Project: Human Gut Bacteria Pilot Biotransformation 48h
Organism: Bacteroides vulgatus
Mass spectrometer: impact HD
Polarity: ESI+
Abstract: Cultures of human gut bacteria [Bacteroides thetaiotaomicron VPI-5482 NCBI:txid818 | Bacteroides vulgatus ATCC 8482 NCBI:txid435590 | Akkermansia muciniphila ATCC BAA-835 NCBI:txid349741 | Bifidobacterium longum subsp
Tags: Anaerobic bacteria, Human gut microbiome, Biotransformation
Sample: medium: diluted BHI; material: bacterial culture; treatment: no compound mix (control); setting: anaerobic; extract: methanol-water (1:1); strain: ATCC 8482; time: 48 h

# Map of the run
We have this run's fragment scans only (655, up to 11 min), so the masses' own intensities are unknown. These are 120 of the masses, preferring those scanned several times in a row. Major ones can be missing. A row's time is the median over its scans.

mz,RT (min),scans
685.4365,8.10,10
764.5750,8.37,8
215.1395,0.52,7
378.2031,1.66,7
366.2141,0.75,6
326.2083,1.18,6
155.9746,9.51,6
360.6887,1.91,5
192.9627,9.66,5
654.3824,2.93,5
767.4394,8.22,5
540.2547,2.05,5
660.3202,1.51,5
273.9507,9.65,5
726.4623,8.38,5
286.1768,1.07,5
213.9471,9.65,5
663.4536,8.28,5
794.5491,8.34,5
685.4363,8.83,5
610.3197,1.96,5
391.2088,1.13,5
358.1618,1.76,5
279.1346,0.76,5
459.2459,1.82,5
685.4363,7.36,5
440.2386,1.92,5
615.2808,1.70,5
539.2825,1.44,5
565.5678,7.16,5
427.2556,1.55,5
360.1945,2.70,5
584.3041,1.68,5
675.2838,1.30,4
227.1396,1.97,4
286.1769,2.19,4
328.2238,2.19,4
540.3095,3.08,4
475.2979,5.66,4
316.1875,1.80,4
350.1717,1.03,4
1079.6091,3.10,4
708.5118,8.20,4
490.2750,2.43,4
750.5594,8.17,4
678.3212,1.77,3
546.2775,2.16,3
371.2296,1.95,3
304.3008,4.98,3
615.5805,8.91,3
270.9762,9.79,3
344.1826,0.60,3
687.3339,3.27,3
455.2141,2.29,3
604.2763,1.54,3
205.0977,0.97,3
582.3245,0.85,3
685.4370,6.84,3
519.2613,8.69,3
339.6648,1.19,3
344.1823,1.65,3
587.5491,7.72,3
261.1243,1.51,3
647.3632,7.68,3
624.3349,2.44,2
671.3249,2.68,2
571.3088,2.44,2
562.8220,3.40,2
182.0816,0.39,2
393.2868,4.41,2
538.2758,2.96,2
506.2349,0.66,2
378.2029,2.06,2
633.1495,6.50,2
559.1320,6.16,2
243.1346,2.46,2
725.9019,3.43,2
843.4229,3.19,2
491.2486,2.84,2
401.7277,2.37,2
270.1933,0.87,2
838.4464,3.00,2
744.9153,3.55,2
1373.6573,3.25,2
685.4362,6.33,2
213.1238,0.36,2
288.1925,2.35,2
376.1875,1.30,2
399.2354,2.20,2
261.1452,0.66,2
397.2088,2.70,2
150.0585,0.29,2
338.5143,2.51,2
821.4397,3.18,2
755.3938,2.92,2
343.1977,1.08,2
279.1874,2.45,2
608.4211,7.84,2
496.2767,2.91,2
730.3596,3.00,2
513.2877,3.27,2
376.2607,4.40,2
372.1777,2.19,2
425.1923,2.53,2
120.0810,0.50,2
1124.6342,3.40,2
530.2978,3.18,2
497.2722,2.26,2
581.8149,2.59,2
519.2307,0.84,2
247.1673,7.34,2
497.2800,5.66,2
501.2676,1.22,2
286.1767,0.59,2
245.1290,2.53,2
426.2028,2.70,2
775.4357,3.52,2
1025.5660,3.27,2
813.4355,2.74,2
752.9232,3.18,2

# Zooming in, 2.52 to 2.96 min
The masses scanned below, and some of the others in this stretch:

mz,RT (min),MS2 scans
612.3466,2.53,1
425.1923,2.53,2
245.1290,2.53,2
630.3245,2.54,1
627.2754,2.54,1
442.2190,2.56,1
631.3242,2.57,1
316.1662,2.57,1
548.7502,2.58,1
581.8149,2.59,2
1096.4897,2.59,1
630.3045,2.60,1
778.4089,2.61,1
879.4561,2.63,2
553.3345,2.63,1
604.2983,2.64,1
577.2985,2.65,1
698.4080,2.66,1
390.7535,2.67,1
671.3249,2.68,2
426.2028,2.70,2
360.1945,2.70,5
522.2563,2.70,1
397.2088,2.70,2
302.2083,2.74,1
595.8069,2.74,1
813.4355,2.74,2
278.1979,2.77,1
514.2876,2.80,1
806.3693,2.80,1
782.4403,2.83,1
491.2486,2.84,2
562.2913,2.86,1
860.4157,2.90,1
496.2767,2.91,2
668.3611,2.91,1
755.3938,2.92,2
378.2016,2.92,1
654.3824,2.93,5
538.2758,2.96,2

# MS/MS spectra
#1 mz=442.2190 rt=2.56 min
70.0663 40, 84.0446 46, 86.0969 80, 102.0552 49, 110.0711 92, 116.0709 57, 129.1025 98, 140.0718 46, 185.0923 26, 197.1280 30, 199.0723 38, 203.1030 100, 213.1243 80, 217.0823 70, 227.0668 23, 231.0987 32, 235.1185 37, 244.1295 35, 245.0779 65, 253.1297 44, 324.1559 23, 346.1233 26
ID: Tentative composition C20H32N3O8+. Another ion of the same compound would help confirm this.
Annotated peaks: 70.0663 = C4H8N+ | 84.0446 = C4H6NO+ | 86.0969 = C5H12N+ | 102.0552 = C4H8NO2+ | 110.0711 = C5H8N3+ | 116.0709 = C5H10NO2+ | 129.1025 = C6H13N2O+ | 140.0718 = C7H10NO2+ | 185.0923 = C8H13N2O3+ | 197.1280 = C10H17N2O2+ | 199.0723 = C8H11N2O4+ | 203.1030 = C8H15N2O4+ | 213.1243 = C10H17N2O3+ | 217.0823 = C8H13N2O5+ | 227.0668 = C9H11N2O5+ | 231.0987 = C9H15N2O5+ | 235.1185 = C10H19O6+ | 244.1295 = C10H18N3O4+ | 245.0779 = C9H13N2O6+ | 253.1297 = C10H21O7+ | 324.1559 = C15H22N3O5+

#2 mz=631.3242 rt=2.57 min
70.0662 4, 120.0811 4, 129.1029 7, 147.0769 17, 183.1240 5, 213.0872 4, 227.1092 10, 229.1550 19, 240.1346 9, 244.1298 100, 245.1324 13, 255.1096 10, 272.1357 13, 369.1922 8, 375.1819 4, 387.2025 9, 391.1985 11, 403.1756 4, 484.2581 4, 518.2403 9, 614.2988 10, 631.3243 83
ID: Likely formula C26H46N8O8S ([M+H]+, ion C26H47N8O8S+). This scan alone may not settle the call.
Annotated peaks: 70.0662 = C4H8N+ | 120.0811 = C8H10N+ | 129.1029 = C6H13N2O+ | 147.0769 = C5H11N2O3+ | 183.1240 = C8H15N4O+ | 229.1550 = C11H21N2O3+ | 240.1346 = C11H18N3O3+ | 518.2403 = C20H36N7O7S+ | 614.2988 = C26H44N7O8S+ (loss of NH3) | 631.3243 = C26H47N8O8S+ precursor

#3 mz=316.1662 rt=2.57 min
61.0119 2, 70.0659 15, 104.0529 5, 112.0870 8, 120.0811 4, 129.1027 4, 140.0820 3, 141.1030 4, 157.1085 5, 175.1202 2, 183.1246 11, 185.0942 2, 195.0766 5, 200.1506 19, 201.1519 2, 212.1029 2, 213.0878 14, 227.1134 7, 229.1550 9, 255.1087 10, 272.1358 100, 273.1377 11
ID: Low-mass fragments fit 112.0870 C5H10N3+, 70.0659 C4H8N+. Possible markers: 70.0659 (proline immonium). Formula: undetermined. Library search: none.

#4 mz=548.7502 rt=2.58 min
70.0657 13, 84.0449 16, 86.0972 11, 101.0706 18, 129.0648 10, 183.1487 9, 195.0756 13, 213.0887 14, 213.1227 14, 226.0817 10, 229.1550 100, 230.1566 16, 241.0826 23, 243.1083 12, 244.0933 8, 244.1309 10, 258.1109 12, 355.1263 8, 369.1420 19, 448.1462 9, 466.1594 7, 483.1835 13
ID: Low-mass fragments fit 101.0706 C4H9N2O+, 86.0972 C5H12N+, 84.0449 C4H6NO+, 70.0657 C4H8N+. Possible markers: 84.0449 (glutamate or glutamine fragment). Formula: undetermined. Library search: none.

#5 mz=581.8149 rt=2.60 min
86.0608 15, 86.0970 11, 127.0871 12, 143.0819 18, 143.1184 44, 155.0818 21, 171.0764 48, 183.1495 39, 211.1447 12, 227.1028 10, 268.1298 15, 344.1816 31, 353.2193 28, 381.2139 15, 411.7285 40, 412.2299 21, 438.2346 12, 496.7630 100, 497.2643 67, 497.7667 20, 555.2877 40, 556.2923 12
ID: Low-mass fragments fit 171.0764 C7H11N2O3+, 143.1184 C7H15N2O+, 143.0819 C6H11N2O2+, 127.0871 C6H11N2O+, 86.0970 C5H12N+, 86.0608 C4H8NO+. Formula: undetermined. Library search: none.

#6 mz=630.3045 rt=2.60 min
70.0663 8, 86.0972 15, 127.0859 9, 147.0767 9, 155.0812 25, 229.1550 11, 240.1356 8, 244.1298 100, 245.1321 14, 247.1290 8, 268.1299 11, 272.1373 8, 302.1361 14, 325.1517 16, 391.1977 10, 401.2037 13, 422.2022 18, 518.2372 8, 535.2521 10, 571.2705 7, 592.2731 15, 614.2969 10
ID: Low-mass fragments fit 147.0767 C5H11N2O3+, 86.0972 C5H12N+. Formula: undetermined. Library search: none.

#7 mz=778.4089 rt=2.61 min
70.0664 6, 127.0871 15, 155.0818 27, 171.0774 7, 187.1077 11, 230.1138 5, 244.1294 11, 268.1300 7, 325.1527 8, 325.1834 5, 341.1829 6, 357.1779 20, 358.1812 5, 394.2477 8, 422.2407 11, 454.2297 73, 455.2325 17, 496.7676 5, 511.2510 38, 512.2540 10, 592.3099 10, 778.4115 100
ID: Likely formula C35H55N9O11 ([M+H]+, ion C35H56N9O11+).
Possible structures for C35H55N9O11 [M+H]+ (probability): 0.11 CC(C)CC(NC(=O)C1CCCN1C(=O)CN)C(=O)NCC(=O)N1CCCC1C(=O)N1CC(O)CC1C(=O)NCC(=O)N1CCCC1C(=O)NC(C)C(=O)O (in silico) | 0.89 other
Annotated peaks: 127.0871 = C6H11N2O+ | 155.0818 = C7H11N2O2+ | 171.0774 = C7H11N2O3+ | 187.1077 = C8H15N2O3+ | 230.1138 = C9H16N3O4+ | 244.1294 = C10H18N3O4+ | 325.1834 = C10H25N6O6+ | 778.4115 = C35H56N9O11+ precursor

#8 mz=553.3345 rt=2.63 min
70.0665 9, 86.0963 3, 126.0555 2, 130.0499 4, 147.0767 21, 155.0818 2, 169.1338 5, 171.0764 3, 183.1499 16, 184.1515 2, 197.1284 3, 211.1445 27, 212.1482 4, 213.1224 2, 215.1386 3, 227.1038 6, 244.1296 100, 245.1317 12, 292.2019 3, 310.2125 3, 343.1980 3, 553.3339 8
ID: [M+H]+ of C26H44N6O7; a weak lead is CC(C)CC(N)C(=O)N1CCCC1C(=O)NC(C(=O)N1CCCC1C(=O)NC(CCC(N)=O)C(=O)O)C(C)C or something close to it.
Annotated peaks: 147.0767 = C5H11N2O3+ | 169.1338 = C9H17N2O+ | 183.1499 = C10H19N2O+ | 211.1445 = C11H19N2O2+ | 244.1296 = C10H18N3O4+ | 553.3339 = C26H45N6O7+ precursor

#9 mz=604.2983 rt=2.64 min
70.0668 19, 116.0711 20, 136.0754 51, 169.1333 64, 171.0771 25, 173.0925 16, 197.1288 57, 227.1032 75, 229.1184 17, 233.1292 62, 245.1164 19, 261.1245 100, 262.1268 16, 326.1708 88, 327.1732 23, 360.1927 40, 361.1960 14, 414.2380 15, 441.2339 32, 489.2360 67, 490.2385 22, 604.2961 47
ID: Likely beta-casochemotide-1, CC(C)C(NC(=O)C1CCCN1C(=O)C(N)Cc1ccc(O)cc1)C(=O)NC(CCC(=O)O)C(=O)N1CCCC1C(=O)O or a close isomer (C29H41N5O9, [M+H]+).
Annotated peaks: 116.0711 = C5H10NO2+ | 136.0754 = C8H10NO+ | 169.1333 = C9H17N2O+ | 171.0771 = C7H11N2O3+ | 173.0925 = C7H13N2O3+ | 197.1288 = C10H17N2O2+ | 227.1032 = C10H15N2O4+ | 229.1184 = C10H17N2O4+ | 233.1292 = C13H17N2O2+ | 245.1164 = C13H15N3O2+• | 261.1245 = C14H17N2O3+ | 326.1708 = C15H24N3O5+ | 360.1927 = C19H26N3O4+ | 441.2339 = C20H33N4O7+ | 489.2360 = C24H33N4O7+ | 604.2961 = C29H42N5O9+ precursor

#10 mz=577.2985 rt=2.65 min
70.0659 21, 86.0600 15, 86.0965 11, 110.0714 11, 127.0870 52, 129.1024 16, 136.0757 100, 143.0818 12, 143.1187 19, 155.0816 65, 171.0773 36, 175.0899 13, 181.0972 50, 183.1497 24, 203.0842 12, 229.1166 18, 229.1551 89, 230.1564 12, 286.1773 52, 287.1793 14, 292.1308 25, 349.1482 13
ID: Likely formula C27H40N6O8 ([M+H]+, ion C27H41N6O8+). Likely class: Polypeptides. This scan alone may not settle the call.
Annotated peaks: 70.0659 = C4H8N+ | 86.0600 = C4H8NO+ | 86.0965 = C5H12N+ | 110.0714 = C5H8N3+ | 127.0870 = C6H11N2O+ | 129.1024 = C6H13N2O+ | 136.0757 = C8H10NO+ | 143.0818 = C6H11N2O2+ | 143.1187 = C7H15N2O+ | 155.0816 = C7H11N2O2+ | 171.0773 = C7H11N2O3+ | 181.0972 = C9H13N2O2+ | 183.1497 = C10H19N2O+ | 229.1166 = C8H15N5O3+• | 229.1551 = C11H21N2O3+ | 286.1773 = C13H24N3O4+ | 292.1308 = C14H18N3O4+ | 349.1482 = C11H21N6O7+

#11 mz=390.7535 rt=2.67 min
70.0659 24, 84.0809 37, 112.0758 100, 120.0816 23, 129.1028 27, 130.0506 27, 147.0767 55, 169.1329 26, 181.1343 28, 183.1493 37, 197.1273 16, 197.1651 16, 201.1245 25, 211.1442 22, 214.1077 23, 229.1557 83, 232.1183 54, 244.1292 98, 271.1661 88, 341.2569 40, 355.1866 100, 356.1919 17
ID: Low-mass fragments fit 147.0767 C5H11N2O3+, 130.0506 C5H8NO3+, 129.1028 C6H13N2O+, 120.0816 C8H10N+, 84.0809 C5H10N+, 70.0659 C4H8N+. Possible markers: 120.0816 (phenylalanine immonium), 84.0809 (lysine or pipecolate immonium), 70.0659 (proline immonium). Formula: undetermined. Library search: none.

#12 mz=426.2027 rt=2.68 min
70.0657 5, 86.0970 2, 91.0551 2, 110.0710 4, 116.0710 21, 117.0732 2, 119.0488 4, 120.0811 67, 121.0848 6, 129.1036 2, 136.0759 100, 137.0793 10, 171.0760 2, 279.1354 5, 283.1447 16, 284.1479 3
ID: Likely Phe-Tyr-Pro, NC(Cc1ccccc1)C(=O)NC(Cc1ccc(O)cc1)C(=O)N1CCCC1C(=O)O or a close isomer (C23H27N3O5, [M+H]+). Likely class: Carboxylic acids and derivatives.
Annotated peaks: 70.0657 = C4H8N+ | 116.0710 = C5H10NO2+ | 120.0811 = C8H10N+ | 136.0759 = C8H10NO+ | 279.1354 = C14H19N2O4+ | 283.1447 = C17H19N2O2+

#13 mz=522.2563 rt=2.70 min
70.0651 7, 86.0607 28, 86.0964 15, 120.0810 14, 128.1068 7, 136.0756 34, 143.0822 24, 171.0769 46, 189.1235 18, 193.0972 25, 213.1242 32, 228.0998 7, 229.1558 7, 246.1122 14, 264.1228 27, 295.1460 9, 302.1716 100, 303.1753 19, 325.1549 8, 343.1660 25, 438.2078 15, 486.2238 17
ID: Tentative composition C24H36N5O8+.
Annotated peaks: 70.0651 = C4H8N+ | 86.0607 = C4H8NO+ | 86.0964 = C5H12N+ | 120.0810 = C8H10N+ | 128.1068 = C7H14NO+ | 136.0756 = C8H10NO+ | 143.0822 = C6H11N2O2+ | 171.0769 = C7H11N2O3+ | 189.1235 = C8H17N2O3+ | 193.0972 = C10H13N2O2+ | 213.1242 = C10H17N2O3+ | 229.1558 = C11H21N2O3+ | 246.1122 = C14H16NO3+ | 264.1228 = C14H18NO4+ | 295.1460 = C18H19N2O2+ | 302.1716 = C13H24N3O5+ | 325.1549 = C19H21N2O3+ | 343.1660 = C19H23N2O4+

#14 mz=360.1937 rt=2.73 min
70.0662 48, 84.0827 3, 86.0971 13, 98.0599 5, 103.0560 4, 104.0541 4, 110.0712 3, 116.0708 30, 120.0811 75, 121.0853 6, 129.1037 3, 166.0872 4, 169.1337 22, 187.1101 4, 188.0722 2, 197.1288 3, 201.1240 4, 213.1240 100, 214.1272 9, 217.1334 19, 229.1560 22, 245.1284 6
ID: Likely Phe-Pro-Pro, NC(Cc1ccccc1)C(=O)N1CCCC1C(=O)N1CCCC1C(=O)O or a close isomer (C19H25N3O4, [M+H]+). Likely class: Polypeptides.
Annotated peaks: 70.0662 = C4H8N+ | 86.0971 = C5H12N+ | 98.0599 = C5H8NO+ | 116.0708 = C5H10NO2+ | 120.0811 = C8H10N+ | 169.1337 = C9H17N2O+ | 213.1240 = C10H17N2O3+ | 217.1334 = C13H17N2O+ | 229.1560 = C11H21N2O3+ | 245.1284 = C14H17N2O2+

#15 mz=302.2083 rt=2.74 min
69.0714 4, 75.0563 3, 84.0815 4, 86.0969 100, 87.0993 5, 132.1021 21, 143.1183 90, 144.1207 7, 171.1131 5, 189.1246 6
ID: Likely formula C14H27N3O4 ([M+H]+, ion C14H28N3O4+).
Possible structures for C14H27N3O4 [M+H]+ (probability): 0.17 Gly-Ile-Ile, CCC(C)C(NC(=O)C(NC(=O)CN)C(C)CC)C(=O)O | 0.05 Gly-Leu-Ile, CCC(C)C(NC(=O)C(CC(C)C)NC(=O)CN)C(=O)O | 0.04 Gly-Ile-Leu, CCC(C)C(NC(=O)CN)C(=O)NC(CC(C)C)C(=O)O | 0.74 other
Annotated peaks: 86.0969 = C5H12N+ | 132.1021 = C6H14NO2+ | 143.1183 = C7H15N2O+ | 171.1131 = C8H15N2O2+ | 189.1246 = C8H17N2O3+

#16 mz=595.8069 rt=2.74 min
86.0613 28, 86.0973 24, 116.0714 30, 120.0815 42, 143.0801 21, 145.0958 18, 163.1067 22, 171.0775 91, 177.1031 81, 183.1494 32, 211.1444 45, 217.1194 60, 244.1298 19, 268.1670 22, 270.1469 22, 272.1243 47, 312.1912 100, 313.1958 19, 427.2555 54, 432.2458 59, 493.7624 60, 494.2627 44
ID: Low-mass fragments fit 120.0815 C8H10N+, 116.0714 C5H10NO2+, 86.0973 C5H12N+. Possible markers: 120.0815 (phenylalanine immonium), 86.0973 (leucine or isoleucine immonium). Formula: undetermined. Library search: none.

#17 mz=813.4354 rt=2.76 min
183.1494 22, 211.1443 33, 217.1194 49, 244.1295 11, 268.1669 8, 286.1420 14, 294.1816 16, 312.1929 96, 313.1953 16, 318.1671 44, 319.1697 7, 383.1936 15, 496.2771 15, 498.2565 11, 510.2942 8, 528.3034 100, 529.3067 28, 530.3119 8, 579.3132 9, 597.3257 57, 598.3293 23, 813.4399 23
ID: Likely formula C36H60N8O13 ([M+H]+, ion C36H61N8O13+).
Annotated peaks: 183.1494 = C10H19N2O+ | 211.1443 = C11H19N2O2+ | 244.1295 = C10H18N3O4+ | 268.1669 = C13H22N3O3+ | 294.1816 = C15H24N3O3+ | 813.4399 = C36H61N8O13+ precursor

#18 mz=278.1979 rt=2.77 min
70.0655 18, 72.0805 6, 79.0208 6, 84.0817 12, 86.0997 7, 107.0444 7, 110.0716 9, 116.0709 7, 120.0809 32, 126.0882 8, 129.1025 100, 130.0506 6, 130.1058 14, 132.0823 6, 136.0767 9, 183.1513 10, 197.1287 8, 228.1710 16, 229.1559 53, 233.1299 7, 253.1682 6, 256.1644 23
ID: Low-mass fragments fit 116.0709 C5H10NO2+, 84.0817 C5H10N+, 72.0805 C4H10N+, 70.0655 C4H8N+. Possible markers: 70.0655 (proline immonium). Formula: undetermined. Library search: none.

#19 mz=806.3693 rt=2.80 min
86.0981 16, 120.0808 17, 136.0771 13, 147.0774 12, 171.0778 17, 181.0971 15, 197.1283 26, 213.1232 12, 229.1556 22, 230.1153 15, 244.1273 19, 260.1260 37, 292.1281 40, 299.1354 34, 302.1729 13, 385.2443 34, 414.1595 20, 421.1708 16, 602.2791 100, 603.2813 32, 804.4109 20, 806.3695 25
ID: Low-mass fragments fit 120.0808 C8H10N+. Possible markers: 120.0808 (phenylalanine immonium). Formula: undetermined. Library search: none.

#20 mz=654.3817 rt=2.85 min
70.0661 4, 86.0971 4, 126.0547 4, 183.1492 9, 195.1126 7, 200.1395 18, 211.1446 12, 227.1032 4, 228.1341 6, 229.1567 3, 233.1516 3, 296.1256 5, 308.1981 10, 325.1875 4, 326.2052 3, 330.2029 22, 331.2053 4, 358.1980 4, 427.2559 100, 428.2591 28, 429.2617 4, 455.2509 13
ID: [M+H]+ of C30H51N7O9; a weak lead is CCC(C)C(NC(=O)C(N)CC(N)=O)C(=O)N1CCCC1C(=O)N1CCCC1C(=O)NC(CC(C)C)C(=O)NC(C(=O)O)C(C)O or something close to it. Likely class: Polypeptides.
Possible structures for C30H51N7O9 [M+H]+ (probability): 0.37 CCC(C)C(NC(=O)C(N)CC(N)=O)C(=O)N1CCCC1C(=O)N1CCCC1C(=O)NC(CC(C)C)C(=O)NC(C(=O)O)C(C)O | 0.06 CC(C)CC(NC(=O)C1CCCN1C(=O)C1CCCN1C(=O)C(CC(C)C)NC(=O)C(N)CC(N)=O)C(=O)NC(C(=O)O)C(C)O | 0.57 other
Annotated peaks: 70.0661 = C4H8N+ | 86.0971 = C5H12N+ | 183.1492 = C10H19N2O+ | 195.1126 = C10H15N2O2+ | 200.1395 = C9H18N3O2+ | 211.1446 = C11H19N2O2+ | 227.1032 = C10H15N2O4+ | 228.1341 = C10H18N3O3+ | 308.1981 = C16H26N3O3+ | 427.2559 = C20H35N4O6+ | 455.2509 = C21H35N4O7+

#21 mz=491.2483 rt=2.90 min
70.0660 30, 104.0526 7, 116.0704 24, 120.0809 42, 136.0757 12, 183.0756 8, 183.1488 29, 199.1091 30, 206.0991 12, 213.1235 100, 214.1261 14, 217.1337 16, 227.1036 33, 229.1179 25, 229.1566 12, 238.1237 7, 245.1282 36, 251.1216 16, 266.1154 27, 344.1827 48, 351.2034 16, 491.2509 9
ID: Low-mass fragments fit 120.0809 C8H10N+, 116.0704 C5H10NO2+, 70.0660 C4H8N+. Possible markers: 120.0809 (phenylalanine immonium), 70.0660 (proline immonium). Formula: undetermined. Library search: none.

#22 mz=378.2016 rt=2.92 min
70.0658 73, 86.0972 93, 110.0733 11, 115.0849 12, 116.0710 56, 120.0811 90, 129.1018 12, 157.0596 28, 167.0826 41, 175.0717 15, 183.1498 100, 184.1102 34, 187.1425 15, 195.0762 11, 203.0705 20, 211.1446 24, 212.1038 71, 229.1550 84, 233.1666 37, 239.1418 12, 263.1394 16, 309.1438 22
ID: Low-mass fragments fit 120.0811 C8H10N+, 116.0710 C5H10NO2+, 86.0972 C5H12N+, 70.0658 C4H8N+. Possible markers: 120.0811 (phenylalanine immonium), 86.0972 (leucine or isoleucine immonium), 70.0658 (proline immonium). Formula: undetermined. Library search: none.

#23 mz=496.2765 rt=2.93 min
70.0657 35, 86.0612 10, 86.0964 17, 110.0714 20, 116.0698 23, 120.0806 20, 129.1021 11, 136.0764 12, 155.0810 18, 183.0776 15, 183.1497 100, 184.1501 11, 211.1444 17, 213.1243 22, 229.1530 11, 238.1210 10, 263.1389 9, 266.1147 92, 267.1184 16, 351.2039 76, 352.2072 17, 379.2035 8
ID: Likely formula C23H37N5O7 ([M+H]+, ion C23H38N5O7+).
Possible structures for C23H37N5O7 [M+H]+ (probability): 0.09 CCC(C)C(NC(=O)C1CCCN1C(=O)CNC(=O)C1CCC(=O)N1)C(=O)NC(C(=O)O)C(C)C (in silico) | 0.03 CC(C)CC(NC(=O)C1CCCN1C(=O)CNC(=O)C1CCC(=O)N1)C(=O)NC(C(=O)O)C(C)C (in silico) | 0.88 other
Annotated peaks: 70.0657 = C4H8N+ | 86.0612 = C4H8NO+ | 86.0964 = C5H12N+ | 110.0714 = C5H8N3+ | 120.0806 = C8H10N+ | 129.1021 = C6H13N2O+ | 136.0764 = C8H10NO+ | 183.0776 = C8H11N2O3+ | 183.1497 = C10H19N2O+ | 211.1444 = C11H19N2O2+ | 213.1243 = C10H17N2O3+ | 263.1389 = C14H19N2O3+ | 266.1147 = C12H16N3O4+ | 351.2039 = C17H27N4O4+

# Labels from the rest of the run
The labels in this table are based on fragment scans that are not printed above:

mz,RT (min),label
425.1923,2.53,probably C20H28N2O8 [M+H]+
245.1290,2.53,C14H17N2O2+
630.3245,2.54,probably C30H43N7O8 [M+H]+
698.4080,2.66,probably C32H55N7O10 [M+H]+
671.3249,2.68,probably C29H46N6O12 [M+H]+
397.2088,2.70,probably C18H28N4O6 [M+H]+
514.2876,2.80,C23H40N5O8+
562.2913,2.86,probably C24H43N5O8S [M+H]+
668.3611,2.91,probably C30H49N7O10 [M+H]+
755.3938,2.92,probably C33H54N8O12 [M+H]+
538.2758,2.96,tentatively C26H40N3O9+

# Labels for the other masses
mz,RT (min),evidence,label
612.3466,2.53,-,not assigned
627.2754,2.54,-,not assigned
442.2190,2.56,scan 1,tentatively C20H32N3O8+
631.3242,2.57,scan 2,probably C26H46N8O8S [M+H]+
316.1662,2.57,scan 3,not assigned
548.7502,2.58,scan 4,not assigned
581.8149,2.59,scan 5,not assigned
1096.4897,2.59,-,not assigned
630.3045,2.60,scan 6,not assigned
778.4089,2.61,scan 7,probably C35H55N9O11 [M+H]+
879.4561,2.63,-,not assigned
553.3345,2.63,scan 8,"tentatively CC(C)CC(N)C(=O)N1CCCC1C(=O)NC(C(=O)N1CCCC1C(=O)NC(CCC(N)=O)C(=O)O)C(C)C or an isomer, C26H44N6O7 [M+H]+"
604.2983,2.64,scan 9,"likely beta-casochemotide-1 or an isomer, C29H41N5O9 [M+H]+"
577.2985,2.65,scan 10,probably C27H40N6O8 [M+H]+
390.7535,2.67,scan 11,not assigned
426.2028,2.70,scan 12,"likely Phe-Tyr-Pro or an isomer, C23H27N3O5 [M+H]+"
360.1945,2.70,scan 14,"likely Phe-Pro-Pro or an isomer, C19H25N3O4 [M+H]+"
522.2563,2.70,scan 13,tentatively C24H36N5O8+
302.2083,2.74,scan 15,probably C14H27N3O4 [M+H]+
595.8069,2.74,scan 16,not assigned
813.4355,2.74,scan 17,probably C36H60N8O13 [M+H]+
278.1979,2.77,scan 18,not assigned
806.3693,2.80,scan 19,not assigned
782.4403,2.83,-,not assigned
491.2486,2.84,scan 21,not assigned
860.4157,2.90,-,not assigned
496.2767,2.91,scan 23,probably C23H37N5O7 [M+H]+
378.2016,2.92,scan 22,not assigned
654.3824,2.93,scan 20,"tentatively CCC(C)C(NC(=O)C(N)CC(N)=O)C(=O)N1CCCC1C(=O)N1CCCC1C(=O)NC(CC(C)C)C(=O)NC(C(=O)O)C(C)O or an isomer, C30H51N7O9 [M+H]+"